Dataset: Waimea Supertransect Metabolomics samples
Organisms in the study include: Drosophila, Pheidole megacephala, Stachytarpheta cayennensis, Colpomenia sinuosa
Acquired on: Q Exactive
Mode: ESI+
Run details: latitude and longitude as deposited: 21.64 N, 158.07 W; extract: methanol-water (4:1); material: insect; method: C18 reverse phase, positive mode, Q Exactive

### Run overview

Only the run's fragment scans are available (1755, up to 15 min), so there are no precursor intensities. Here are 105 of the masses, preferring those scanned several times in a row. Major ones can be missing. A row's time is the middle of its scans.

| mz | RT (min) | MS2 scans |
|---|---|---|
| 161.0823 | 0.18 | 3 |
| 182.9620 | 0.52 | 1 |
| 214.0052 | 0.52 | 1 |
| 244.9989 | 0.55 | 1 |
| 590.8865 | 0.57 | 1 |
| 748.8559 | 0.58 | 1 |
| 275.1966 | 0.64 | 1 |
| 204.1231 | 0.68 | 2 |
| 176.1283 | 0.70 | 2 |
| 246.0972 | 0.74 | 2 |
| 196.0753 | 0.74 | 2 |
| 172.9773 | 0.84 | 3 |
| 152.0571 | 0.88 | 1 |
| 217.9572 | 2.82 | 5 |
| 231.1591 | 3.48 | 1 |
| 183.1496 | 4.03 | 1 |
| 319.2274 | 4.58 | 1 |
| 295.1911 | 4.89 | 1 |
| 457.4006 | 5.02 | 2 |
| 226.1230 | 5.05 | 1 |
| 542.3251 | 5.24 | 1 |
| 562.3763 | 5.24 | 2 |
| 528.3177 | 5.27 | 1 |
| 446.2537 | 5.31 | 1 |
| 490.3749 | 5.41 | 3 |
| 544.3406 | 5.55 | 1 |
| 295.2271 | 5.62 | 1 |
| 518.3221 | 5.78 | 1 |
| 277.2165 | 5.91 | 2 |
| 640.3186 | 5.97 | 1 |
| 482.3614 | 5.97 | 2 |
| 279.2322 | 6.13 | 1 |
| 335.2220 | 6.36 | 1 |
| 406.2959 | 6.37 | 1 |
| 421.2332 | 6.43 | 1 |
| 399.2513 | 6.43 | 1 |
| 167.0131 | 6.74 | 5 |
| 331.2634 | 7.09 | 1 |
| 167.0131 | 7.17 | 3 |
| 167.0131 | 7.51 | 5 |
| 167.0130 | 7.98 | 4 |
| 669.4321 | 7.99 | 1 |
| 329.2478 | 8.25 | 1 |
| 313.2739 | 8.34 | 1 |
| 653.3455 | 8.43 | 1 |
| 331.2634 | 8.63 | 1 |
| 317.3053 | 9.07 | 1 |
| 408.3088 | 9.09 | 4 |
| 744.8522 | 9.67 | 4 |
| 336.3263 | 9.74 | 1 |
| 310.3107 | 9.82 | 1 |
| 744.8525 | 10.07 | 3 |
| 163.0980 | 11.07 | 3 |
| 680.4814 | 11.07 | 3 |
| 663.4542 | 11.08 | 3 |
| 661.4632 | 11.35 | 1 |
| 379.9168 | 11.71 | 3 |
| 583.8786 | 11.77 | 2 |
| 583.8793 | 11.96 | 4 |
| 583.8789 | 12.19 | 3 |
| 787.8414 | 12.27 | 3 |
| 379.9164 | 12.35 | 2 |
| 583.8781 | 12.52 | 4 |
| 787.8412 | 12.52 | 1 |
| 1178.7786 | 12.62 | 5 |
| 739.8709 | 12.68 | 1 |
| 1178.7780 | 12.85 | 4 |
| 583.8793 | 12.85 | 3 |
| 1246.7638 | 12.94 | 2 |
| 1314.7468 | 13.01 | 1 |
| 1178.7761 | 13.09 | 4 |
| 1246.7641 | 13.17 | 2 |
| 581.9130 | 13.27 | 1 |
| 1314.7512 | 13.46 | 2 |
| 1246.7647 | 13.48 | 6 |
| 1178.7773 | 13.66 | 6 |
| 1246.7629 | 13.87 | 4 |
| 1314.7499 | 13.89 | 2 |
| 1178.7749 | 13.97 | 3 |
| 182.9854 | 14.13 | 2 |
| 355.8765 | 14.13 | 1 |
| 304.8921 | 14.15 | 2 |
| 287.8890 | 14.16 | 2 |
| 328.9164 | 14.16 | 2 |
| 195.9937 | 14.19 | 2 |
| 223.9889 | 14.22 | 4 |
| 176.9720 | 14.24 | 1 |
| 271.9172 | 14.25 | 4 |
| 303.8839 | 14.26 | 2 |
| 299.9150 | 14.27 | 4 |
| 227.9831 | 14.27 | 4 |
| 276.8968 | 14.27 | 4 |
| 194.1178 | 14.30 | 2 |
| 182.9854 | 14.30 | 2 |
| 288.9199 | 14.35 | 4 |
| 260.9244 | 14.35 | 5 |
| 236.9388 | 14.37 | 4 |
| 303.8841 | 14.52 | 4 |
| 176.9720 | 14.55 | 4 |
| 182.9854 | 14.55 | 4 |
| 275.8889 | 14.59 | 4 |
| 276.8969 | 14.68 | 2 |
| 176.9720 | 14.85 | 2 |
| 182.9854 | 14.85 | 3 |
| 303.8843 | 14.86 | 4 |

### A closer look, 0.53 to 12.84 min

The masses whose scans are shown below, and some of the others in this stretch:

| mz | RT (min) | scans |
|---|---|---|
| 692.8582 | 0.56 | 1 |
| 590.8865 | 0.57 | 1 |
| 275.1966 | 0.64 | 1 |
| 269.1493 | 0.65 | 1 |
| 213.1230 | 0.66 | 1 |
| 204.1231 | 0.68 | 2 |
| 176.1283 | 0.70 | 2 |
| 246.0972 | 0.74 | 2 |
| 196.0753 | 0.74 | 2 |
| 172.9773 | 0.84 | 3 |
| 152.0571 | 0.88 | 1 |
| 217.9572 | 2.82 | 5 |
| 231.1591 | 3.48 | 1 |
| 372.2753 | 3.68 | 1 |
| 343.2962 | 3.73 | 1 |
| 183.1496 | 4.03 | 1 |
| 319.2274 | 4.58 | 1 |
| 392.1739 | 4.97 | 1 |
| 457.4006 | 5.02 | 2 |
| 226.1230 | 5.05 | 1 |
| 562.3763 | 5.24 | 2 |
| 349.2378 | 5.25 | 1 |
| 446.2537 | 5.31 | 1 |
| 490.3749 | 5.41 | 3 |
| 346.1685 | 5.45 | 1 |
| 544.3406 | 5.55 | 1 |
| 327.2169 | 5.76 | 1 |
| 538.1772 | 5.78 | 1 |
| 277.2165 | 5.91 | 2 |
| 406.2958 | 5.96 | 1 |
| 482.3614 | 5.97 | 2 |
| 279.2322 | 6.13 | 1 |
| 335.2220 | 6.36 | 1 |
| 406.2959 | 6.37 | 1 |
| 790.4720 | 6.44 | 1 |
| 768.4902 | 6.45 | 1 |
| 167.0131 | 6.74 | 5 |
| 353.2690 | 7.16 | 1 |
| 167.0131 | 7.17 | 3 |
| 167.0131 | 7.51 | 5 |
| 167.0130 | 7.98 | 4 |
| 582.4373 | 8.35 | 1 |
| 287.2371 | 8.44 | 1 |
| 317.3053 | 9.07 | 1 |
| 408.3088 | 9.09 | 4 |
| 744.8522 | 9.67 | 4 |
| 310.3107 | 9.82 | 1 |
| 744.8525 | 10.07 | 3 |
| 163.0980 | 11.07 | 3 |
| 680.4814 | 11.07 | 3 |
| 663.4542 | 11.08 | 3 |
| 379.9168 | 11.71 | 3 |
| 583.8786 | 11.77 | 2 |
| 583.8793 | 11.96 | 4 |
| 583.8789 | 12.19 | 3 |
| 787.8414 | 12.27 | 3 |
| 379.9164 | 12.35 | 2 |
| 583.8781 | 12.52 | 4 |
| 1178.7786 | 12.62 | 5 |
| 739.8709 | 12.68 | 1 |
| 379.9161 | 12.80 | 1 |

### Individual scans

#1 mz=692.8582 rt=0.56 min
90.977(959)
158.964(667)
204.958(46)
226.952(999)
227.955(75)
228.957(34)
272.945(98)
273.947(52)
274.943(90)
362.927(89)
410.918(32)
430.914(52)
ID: Reads as inorganic or metal-containing ion.

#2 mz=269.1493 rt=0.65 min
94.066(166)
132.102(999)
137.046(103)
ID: Best ion formula, uncertain: C12H18N6Na+. Another ion of the same compound would help confirm this. Much of the strong signal is not assigned to this ion.

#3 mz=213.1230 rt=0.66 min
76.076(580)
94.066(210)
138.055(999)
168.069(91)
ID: Best ion formula, uncertain: C10H17N2O3+. A better scan would help confirm this.
Annotated peaks: 76.076 C3H10NO+; 94.066 C6H8N+; 138.055 C7H8NO2+ loss of C3H9NO

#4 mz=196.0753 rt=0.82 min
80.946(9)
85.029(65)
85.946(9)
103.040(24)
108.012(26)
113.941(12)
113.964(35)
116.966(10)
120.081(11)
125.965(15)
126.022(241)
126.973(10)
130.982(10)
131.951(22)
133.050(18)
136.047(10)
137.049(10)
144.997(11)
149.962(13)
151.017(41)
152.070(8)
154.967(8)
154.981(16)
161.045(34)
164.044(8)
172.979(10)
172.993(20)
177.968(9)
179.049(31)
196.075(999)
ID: Tentative formulas, best first: C5H14N3O3S+ 0.78. If right, neutral C5H13N3O3S, [M+H]+. If C5H14N3O3S+: peaks explained: 179.049 C5H11N2O3S+, 151.017 C3H7N2O3S+, 126.022 C2H8NO3S+, 108.012 C2H6NO2S+, 103.040 C4H7O3+, 85.029 C4H5O2+. Mass differences fit NH3 to 179.049, C2H7N to 151.017.

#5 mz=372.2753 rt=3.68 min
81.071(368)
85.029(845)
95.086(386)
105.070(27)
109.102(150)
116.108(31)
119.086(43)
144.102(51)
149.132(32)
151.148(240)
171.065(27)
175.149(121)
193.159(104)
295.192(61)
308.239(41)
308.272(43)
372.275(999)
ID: Level 3: CAR 13:1;O | C20H37NO5 | [M+H]+.
Annotated peaks: 81.071 C6H9+; 85.029 C4H5O2+; 95.086 C7H11+; 109.102 C8H13+; 119.086 C9H11+; 144.102 C7H14NO2+; 151.148 C11H19+; 175.149 C13H19+; 193.159 C13H21O+; 295.192 C17H27O4+; 372.275 C20H38NO5+ precursor

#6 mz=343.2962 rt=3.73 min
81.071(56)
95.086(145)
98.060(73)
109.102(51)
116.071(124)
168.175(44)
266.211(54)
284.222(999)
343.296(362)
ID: Composition C19H39N2O3+; not identified further.

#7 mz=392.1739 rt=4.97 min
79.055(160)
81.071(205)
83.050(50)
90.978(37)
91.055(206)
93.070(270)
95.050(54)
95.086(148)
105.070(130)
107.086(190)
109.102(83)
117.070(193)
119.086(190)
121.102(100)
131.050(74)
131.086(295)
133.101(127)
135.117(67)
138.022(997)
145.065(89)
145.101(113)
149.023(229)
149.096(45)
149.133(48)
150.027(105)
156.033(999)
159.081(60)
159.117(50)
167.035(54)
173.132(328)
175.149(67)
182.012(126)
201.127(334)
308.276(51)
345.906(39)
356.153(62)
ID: Tentative formulas, best first: C17H30NO7S+ 0.29.

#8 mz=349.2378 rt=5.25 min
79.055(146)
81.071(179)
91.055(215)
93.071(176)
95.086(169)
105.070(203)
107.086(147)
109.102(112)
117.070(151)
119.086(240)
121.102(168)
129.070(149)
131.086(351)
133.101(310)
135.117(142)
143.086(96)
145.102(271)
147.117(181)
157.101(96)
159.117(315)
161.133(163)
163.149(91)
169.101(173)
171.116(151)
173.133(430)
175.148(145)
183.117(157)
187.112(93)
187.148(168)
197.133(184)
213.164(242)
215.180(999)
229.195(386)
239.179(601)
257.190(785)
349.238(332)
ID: Composition C21H33O4+; not identified further.
Annotated peaks: 79.055 C6H7+; 81.071 C6H9+; 91.055 C7H7+; 93.071 C7H9+; 95.086 C7H11+; 105.070 C8H9+; 107.086 C8H11+; 109.102 C8H13+; 117.070 C9H9+; 119.086 C9H11+; 121.102 C9H13+; 129.070 C10H9+; 131.086 C10H11+; 133.101 C10H13+; 135.117 C10H15+; 143.086 C11H11+; 145.102 C11H13+; 147.117 C11H15+; 157.101 C12H13+; 159.117 C12H15+; 161.133 C12H17+; 163.149 C12H19+; 169.101 C13H13+; 173.133 C13H17+; 175.148 C13H19+; 183.117 C14H15+; 187.112 C13H15O+; 187.148 C14H19+; 213.164 C16H21+; 215.180 C16H23+; 229.195 C17H25+; 239.179 C18H23+; 257.190 C18H25O+ loss of C3H8O3; 349.238 C21H33O4+ precursor

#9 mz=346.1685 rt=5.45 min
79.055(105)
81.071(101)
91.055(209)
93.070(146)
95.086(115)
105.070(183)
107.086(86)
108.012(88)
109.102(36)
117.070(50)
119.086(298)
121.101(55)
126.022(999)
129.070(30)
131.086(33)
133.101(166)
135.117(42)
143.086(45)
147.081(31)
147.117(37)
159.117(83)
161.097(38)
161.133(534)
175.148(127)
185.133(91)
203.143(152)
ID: Best ion formula, uncertain: C16H28NO5S+.
Annotated peaks: 79.055 C6H7+; 81.071 C6H9+; 91.055 C7H7+; 93.070 C7H9+; 95.086 C7H11+; 105.070 C8H9+; 107.086 C8H11+; 108.012 C2H6NO2S+; 117.070 C9H9+; 119.086 C9H11+; 121.101 C9H13+; 126.022 C2H8NO3S+; 133.101 C10H13+; 135.117 C10H15+; 143.086 C11H11+; 159.117 C12H15+; 161.133 C12H17+; 175.148 C13H19+; 185.133 C14H17+; 203.143 C14H19O+

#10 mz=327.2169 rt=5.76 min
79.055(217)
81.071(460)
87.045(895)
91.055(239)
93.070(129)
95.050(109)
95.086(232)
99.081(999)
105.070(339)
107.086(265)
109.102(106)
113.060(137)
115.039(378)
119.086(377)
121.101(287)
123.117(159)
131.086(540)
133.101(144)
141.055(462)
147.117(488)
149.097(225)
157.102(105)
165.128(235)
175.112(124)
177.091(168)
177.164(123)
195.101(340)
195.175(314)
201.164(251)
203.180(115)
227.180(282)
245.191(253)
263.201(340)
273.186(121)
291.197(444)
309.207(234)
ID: Best ion formula, uncertain: C18H31O5+.
Annotated peaks: 79.055 C6H7+; 81.071 C6H9+; 87.045 C4H7O2+; 91.055 C7H7+; 93.070 C7H9+; 95.050 C6H7O+; 95.086 C7H11+; 99.081 C6H11O+; 105.070 C8H9+; 107.086 C8H11+; 109.102 C8H13+; 113.060 C6H9O2+; 115.039 C5H7O3+; 119.086 C9H11+; 121.101 C9H13+; 123.117 C9H15+; 131.086 C10H11+; 133.101 C10H13+; 141.055 C7H9O3+; 147.117 C11H15+; 149.097 C10H13O+; 157.102 C12H13+; 165.128 C11H17O+; 175.112 C12H15O+; 177.091 C11H13O2+; 177.164 C13H21+; 195.175 C13H23O+; 201.164 C15H21+; 203.180 C15H23+; 227.180 C17H23+; 245.191 C17H25O+; 263.201 C17H27O2+ loss of CH2O2 + H2O; 273.186 C18H25O2+ loss of 3 H2O; 291.197 C18H27O3+ loss of 2 H2O; 309.207 C18H29O4+ loss of H2O

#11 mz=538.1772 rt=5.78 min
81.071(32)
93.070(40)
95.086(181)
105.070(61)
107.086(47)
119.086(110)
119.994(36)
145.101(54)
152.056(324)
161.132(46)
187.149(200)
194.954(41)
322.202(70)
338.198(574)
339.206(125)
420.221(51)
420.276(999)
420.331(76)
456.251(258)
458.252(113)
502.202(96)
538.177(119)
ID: No confident match or formula.

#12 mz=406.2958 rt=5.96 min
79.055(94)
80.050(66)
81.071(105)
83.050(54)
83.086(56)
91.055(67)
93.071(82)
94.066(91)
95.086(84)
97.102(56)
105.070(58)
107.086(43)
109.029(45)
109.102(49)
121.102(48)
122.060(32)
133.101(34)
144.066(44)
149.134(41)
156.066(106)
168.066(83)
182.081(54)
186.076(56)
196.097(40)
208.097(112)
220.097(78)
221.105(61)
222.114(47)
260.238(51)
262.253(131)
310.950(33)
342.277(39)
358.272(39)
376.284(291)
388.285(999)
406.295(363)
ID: Composition C24H40NO4+; not identified further.
Annotated peaks: 79.055 C6H7+; 80.050 C5H6N+; 81.071 C6H9+; 83.050 C5H7O+; 83.086 C6H11+; 91.055 C7H7+; 93.071 C7H9+; 94.066 C6H8N+; 95.086 C7H11+; 97.102 C7H13+; 105.070 C8H9+; 107.086 C8H11+; 109.029 C6H5O2+; 109.102 C8H13+; 121.102 C9H13+; 144.066 C6H10NO3+; 149.134 C11H17+; 156.066 C7H10NO3+; 168.066 C8H10NO3+; 182.081 C9H12NO3+; 196.097 C10H14NO3+; 208.097 C11H14NO3+; 220.097 C12H14NO3+; 222.114 C12H16NO3+; 260.238 C18H30N+; 262.253 C18H32N+; 388.285 C24H38NO3+ loss of H2O; 406.295 C24H40NO4+ precursor

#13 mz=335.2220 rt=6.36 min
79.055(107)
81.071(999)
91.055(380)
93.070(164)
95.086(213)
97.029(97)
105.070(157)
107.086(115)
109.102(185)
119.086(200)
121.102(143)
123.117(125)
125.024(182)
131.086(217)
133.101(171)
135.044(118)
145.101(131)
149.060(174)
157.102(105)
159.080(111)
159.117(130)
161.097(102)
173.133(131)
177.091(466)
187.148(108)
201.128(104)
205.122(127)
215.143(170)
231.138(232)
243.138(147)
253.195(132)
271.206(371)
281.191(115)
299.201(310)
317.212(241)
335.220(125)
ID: C20H31O4+; most likely C20H30O4 as [M+H]+. No structure assigned.
Annotated peaks: 79.055 C6H7+; 81.071 C6H9+; 91.055 C7H7+; 93.070 C7H9+; 95.086 C7H11+; 97.029 C5H5O2+; 105.070 C8H9+; 107.086 C8H11+; 109.102 C8H13+; 119.086 C9H11+; 121.102 C9H13+; 123.117 C9H15+; 125.024 C6H5O3+; 131.086 C10H11+; 133.101 C10H13+; 135.044 C8H7O2+; 145.101 C11H13+; 149.060 C9H9O2+; 157.102 C12H13+; 159.080 C11H11O+; 159.117 C12H15+; 161.097 C11H13O+; 173.133 C13H17+; 177.091 C11H13O2+; 187.148 C14H19+; 201.128 C14H17O+; 205.122 C13H17O2+; 215.143 C15H19O+; 231.138 C15H19O2+; 253.195 C19H25+; 281.191 C20H25O+ loss of 3 H2O; 299.201 C20H27O2+ loss of 2 H2O; 317.212 C20H29O3+ loss of H2O; 335.220 C20H31O4+ precursor
Candidates for C20H30O4 [M+H]+, with the chance of each: CC1C2=CC(=O)OC2(O)CC2C1CCC1C(C)(C)CCC(O)C21C (0.06); CC(C)=CCCC(C)C1C(O)CC(C)=CCC=C2C(=O)OC(O)C21 (0.06); CC(C)=CCCC(C)=CCCC(=CCCC1=CC(=O)OC1O)CO (0.04); CC(C)=CCCC(C)=CCCC(C)=CCCC(=CC(=O)O)C(=O)O (0.04); something else (0.80)

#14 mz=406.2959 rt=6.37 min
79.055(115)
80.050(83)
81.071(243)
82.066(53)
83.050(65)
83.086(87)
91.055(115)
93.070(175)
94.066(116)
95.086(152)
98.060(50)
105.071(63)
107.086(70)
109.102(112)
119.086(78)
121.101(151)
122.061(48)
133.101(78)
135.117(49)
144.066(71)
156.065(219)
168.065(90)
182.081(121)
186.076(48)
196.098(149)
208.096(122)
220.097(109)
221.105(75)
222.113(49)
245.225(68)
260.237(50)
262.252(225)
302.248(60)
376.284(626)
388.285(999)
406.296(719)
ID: Composition C24H40NO4+; not identified further.
Annotated peaks: 79.055 C6H7+; 80.050 C5H6N+; 81.071 C6H9+; 82.066 C5H8N+; 83.050 C5H7O+; 83.086 C6H11+; 91.055 C7H7+; 93.070 C7H9+; 94.066 C6H8N+; 95.086 C7H11+; 98.060 C5H8NO+; 105.071 C8H9+; 107.086 C8H11+; 109.102 C8H13+; 119.086 C9H11+; 121.101 C9H13+; 122.061 C7H8NO+; 133.101 C10H13+; 135.117 C10H15+; 144.066 C6H10NO3+; 156.065 C7H10NO3+; 168.065 C8H10NO3+; 182.081 C9H12NO3+; 196.098 C10H14NO3+; 220.097 C12H14NO3+; 222.113 C12H16NO3+; 302.248 C20H32NO+; 388.285 C24H38NO3+ loss of H2O; 406.296 C24H40NO4+ precursor

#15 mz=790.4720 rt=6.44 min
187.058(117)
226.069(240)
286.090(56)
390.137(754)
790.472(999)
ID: Best ion formula, uncertain: C41H69NNaO12+. Another ion of the same compound would help confirm this.
Annotated peaks: 187.058 C6H12NaO5+; 226.069 C8H13NNaO5+; 390.137 C14H25NNaO10+; 790.472 C41H69NNaO12+ precursor

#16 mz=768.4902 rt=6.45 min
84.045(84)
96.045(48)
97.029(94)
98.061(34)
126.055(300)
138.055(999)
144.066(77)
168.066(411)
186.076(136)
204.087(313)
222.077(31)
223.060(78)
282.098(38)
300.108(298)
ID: Best ion formula, uncertain: C41H70NO12+. Likely class: Steroids and steroid derivatives.
Annotated peaks: 84.045 C4H6NO+; 96.045 C5H6NO+; 97.029 C5H5O2+; 126.055 C6H8NO2+; 138.055 C7H8NO2+; 144.066 C6H10NO3+; 168.066 C8H10NO3+; 186.076 C8H12NO4+; 204.087 C8H14NO5+; 223.060 C11H11O5+

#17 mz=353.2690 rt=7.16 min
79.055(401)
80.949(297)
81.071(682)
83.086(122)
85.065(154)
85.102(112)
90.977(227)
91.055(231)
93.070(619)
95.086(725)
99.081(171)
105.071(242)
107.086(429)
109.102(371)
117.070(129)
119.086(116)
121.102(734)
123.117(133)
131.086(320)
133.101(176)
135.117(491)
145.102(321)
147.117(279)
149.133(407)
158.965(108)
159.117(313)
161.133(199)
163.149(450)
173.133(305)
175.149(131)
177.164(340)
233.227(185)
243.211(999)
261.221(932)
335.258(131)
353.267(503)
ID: [M+H]+ of C21H36O4. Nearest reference: MG 18:3; the fit is partial. Class: monoacylglycerol.
Annotated peaks: 79.055 C6H7+; 81.071 C6H9+; 83.086 C6H11+; 85.065 C5H9O+; 91.055 C7H7+; 93.070 C7H9+; 95.086 C7H11+; 99.081 C6H11O+; 105.071 C8H9+; 107.086 C8H11+; 109.102 C8H13+; 117.070 C9H9+; 119.086 C9H11+; 121.102 C9H13+; 123.117 C9H15+; 131.086 C10H11+; 133.101 C10H13+; 135.117 C10H15+; 145.102 C11H13+; 147.117 C11H15+; 149.133 C11H17+; 159.117 C12H15+; 161.133 C12H17+; 163.149 C12H19+; 173.133 C13H17+; 175.149 C13H19+; 177.164 C13H21+; 233.227 C17H29+; 243.211 C18H27+; 261.221 C18H29O+ loss of C3H8O3; 353.267 C21H37O4+ precursor

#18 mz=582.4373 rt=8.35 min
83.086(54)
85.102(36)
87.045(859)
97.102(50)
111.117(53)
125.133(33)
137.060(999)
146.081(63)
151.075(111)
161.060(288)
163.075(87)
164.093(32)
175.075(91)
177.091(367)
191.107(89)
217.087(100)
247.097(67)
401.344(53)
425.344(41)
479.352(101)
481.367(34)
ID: [M+NH4]+ of C33H56O7; a weak lead is Cc1cc(OC2OC(CO)C(O)C(O)C2O)cc2c1OC(C)(CCCC(C)CCCC(C)CCCC(C)C)CC2 or something close to it. Likely class: Prenol lipids.
Annotated peaks: 83.086 C6H11+; 87.045 C4H7O2+; 97.102 C7H13+; 111.117 C8H15+; 137.060 C8H9O2+; 151.075 C9H11O2+; 161.060 C10H9O2+; 163.075 C10H11O2+; 175.075 C11H11O2+; 177.091 C11H13O2+; 191.107 C12H15O2+; 217.087 C13H13O3+; 247.097 C14H15O4+; 401.344 C27H45O2+
Candidates for C33H56O7 [M+NH4]+, with the chance of each: Cc1cc(OC2OC(CO)C(O)C(O)C2O)cc2c1OC(C)(CCCC(C)CCCC(C)CCCC(C)C)CC2 (0.40); something else (0.60)

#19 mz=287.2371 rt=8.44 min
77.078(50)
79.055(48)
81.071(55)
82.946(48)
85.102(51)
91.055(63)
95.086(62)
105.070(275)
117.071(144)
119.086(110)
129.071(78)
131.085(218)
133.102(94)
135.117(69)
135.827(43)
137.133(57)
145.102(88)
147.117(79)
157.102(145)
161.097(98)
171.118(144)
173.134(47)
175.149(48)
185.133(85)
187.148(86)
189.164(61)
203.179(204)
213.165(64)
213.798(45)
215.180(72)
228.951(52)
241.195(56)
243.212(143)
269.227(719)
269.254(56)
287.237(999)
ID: Composition C20H31O+; not identified further.
Annotated peaks: 79.055 C6H7+; 81.071 C6H9+; 85.102 C6H13+; 91.055 C7H7+; 95.086 C7H11+; 105.070 C8H9+; 117.071 C9H9+; 119.086 C9H11+; 129.071 C10H9+; 131.085 C10H11+; 133.102 C10H13+; 135.117 C10H15+; 137.133 C10H17+; 145.102 C11H13+; 147.117 C11H15+; 157.102 C12H13+; 161.097 C11H13O+; 171.118 C13H15+; 173.134 C13H17+; 175.149 C13H19+; 185.133 C14H17+; 187.148 C14H19+; 189.164 C14H21+ loss of C6H10O; 213.165 C16H21+ loss of C4H10O; 215.180 C16H23+ loss of C4H8O; 243.212 C18H27+ loss of C2H4O; 269.227 C20H29+ loss of H2O; 287.237 C20H31O+ precursor

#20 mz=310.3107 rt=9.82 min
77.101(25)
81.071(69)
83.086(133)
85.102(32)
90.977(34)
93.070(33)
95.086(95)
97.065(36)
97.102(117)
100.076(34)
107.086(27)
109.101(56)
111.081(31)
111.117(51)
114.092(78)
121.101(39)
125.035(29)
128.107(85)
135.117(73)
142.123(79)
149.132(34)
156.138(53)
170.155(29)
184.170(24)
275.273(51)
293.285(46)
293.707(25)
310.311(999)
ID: C20H40NO+; most likely C20H39NO as [M+H]+. No structure assigned.
Annotated peaks: 81.071 C6H9+; 83.086 C6H11+; 85.102 C6H13+; 93.070 C7H9+; 95.086 C7H11+; 97.065 C6H9O+; 97.102 C7H13+; 100.076 C5H10NO+; 107.086 C8H11+; 109.101 C8H13+; 111.081 C7H11O+; 111.117 C8H15+; 114.092 C6H12NO+; 121.101 C9H13+; 128.107 C7H14NO+; 135.117 C10H15+; 142.123 C8H16NO+; 149.132 C11H17+; 156.138 C9H18NO+; 170.155 C10H20NO+; 184.170 C11H22NO+; 293.285 C20H37O+ loss of NH3; 310.311 C20H40NO+ precursor

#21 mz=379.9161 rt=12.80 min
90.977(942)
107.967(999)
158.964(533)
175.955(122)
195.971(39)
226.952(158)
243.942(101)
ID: Reads as inorganic or metal-containing ion.

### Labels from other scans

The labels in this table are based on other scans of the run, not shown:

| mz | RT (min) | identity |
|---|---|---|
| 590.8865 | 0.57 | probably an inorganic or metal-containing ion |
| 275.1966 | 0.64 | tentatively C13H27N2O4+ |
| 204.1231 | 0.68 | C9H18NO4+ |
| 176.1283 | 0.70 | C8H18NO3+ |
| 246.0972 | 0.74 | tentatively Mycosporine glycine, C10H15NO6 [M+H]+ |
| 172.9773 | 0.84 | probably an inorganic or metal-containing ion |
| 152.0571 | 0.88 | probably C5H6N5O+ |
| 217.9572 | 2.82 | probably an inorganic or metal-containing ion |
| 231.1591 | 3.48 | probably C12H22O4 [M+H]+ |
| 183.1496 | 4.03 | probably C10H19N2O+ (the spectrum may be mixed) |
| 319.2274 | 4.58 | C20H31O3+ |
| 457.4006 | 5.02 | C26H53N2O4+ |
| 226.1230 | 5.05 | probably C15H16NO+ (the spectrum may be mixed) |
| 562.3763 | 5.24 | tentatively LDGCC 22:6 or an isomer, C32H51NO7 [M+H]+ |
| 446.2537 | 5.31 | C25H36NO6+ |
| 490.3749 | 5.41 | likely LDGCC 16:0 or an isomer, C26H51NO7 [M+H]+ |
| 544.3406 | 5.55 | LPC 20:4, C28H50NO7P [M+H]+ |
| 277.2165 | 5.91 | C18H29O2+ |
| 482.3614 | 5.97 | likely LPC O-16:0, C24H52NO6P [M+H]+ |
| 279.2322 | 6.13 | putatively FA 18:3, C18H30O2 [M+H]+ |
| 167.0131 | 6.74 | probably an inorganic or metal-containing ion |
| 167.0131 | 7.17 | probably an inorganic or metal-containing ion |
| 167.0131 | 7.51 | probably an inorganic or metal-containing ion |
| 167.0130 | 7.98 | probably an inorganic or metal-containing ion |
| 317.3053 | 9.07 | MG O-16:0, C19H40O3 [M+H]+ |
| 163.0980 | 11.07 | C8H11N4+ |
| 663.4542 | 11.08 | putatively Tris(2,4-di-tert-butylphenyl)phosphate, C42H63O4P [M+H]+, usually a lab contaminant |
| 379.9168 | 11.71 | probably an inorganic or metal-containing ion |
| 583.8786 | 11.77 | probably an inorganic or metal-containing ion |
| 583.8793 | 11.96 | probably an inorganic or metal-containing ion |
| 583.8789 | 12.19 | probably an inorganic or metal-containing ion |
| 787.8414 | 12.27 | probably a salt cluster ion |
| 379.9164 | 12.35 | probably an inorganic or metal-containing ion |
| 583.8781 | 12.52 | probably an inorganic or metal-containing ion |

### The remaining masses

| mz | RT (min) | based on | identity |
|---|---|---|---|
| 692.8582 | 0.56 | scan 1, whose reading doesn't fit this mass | no label |
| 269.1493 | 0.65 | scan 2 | tentatively C12H18N6Na+ (the spectrum may be mixed) |
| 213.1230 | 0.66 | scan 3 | tentatively C10H17N2O3+ |
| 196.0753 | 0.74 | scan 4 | no label |
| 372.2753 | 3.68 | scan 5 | CAR 13:1;O, C20H37NO5 [M+H]+ |
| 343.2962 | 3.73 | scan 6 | probably C19H39N2O3+ |
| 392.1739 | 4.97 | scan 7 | no label |
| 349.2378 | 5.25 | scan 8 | C21H33O4+ |
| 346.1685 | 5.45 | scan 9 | tentatively C16H28NO5S+ |
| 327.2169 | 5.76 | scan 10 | tentatively C18H31O5+ |
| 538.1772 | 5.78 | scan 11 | no label |
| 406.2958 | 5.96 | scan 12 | C24H40NO4+ |
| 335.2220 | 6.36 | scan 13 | probably C20H30O4 [M+H]+ |
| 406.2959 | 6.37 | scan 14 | C24H40NO4+ |
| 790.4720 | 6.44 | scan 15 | tentatively C41H69NNaO12+ |
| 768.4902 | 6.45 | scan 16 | tentatively C41H70NO12+ |
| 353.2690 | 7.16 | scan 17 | tentatively MG 18:3 or an isomer, C21H36O4 [M+H]+ |
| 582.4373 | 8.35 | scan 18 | tentatively Cc1cc(OC2OC(CO)C(O)C(O)C2O)cc2c1OC(C)(CCCC(C)CCCC(C)CCCC(C)C)CC2 or an isomer, C33H56O7 [M+NH4]+ |
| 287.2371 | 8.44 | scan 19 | C20H31O+ |
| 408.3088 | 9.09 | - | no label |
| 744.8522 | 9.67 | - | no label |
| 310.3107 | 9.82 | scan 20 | probably C20H39NO [M+H]+ |
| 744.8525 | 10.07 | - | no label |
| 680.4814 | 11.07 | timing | probably [M+NH4]+ of the molecule that gives 663.4542 (putatively Tris(2,4-di-tert-butylphenyl)phosphate), usually a lab contaminant |
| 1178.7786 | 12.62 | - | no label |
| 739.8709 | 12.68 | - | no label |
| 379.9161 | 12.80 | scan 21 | probably an inorganic or metal-containing ion |

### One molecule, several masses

- At 11.08 min, 2 masses probably come from one molecule, putatively Tris(2,4-di-tert-butylphenyl)phosphate (C42H63O4P), usually a lab contaminant: 663.4542 [M+H]+ and 680.4814 [M+NH4]+.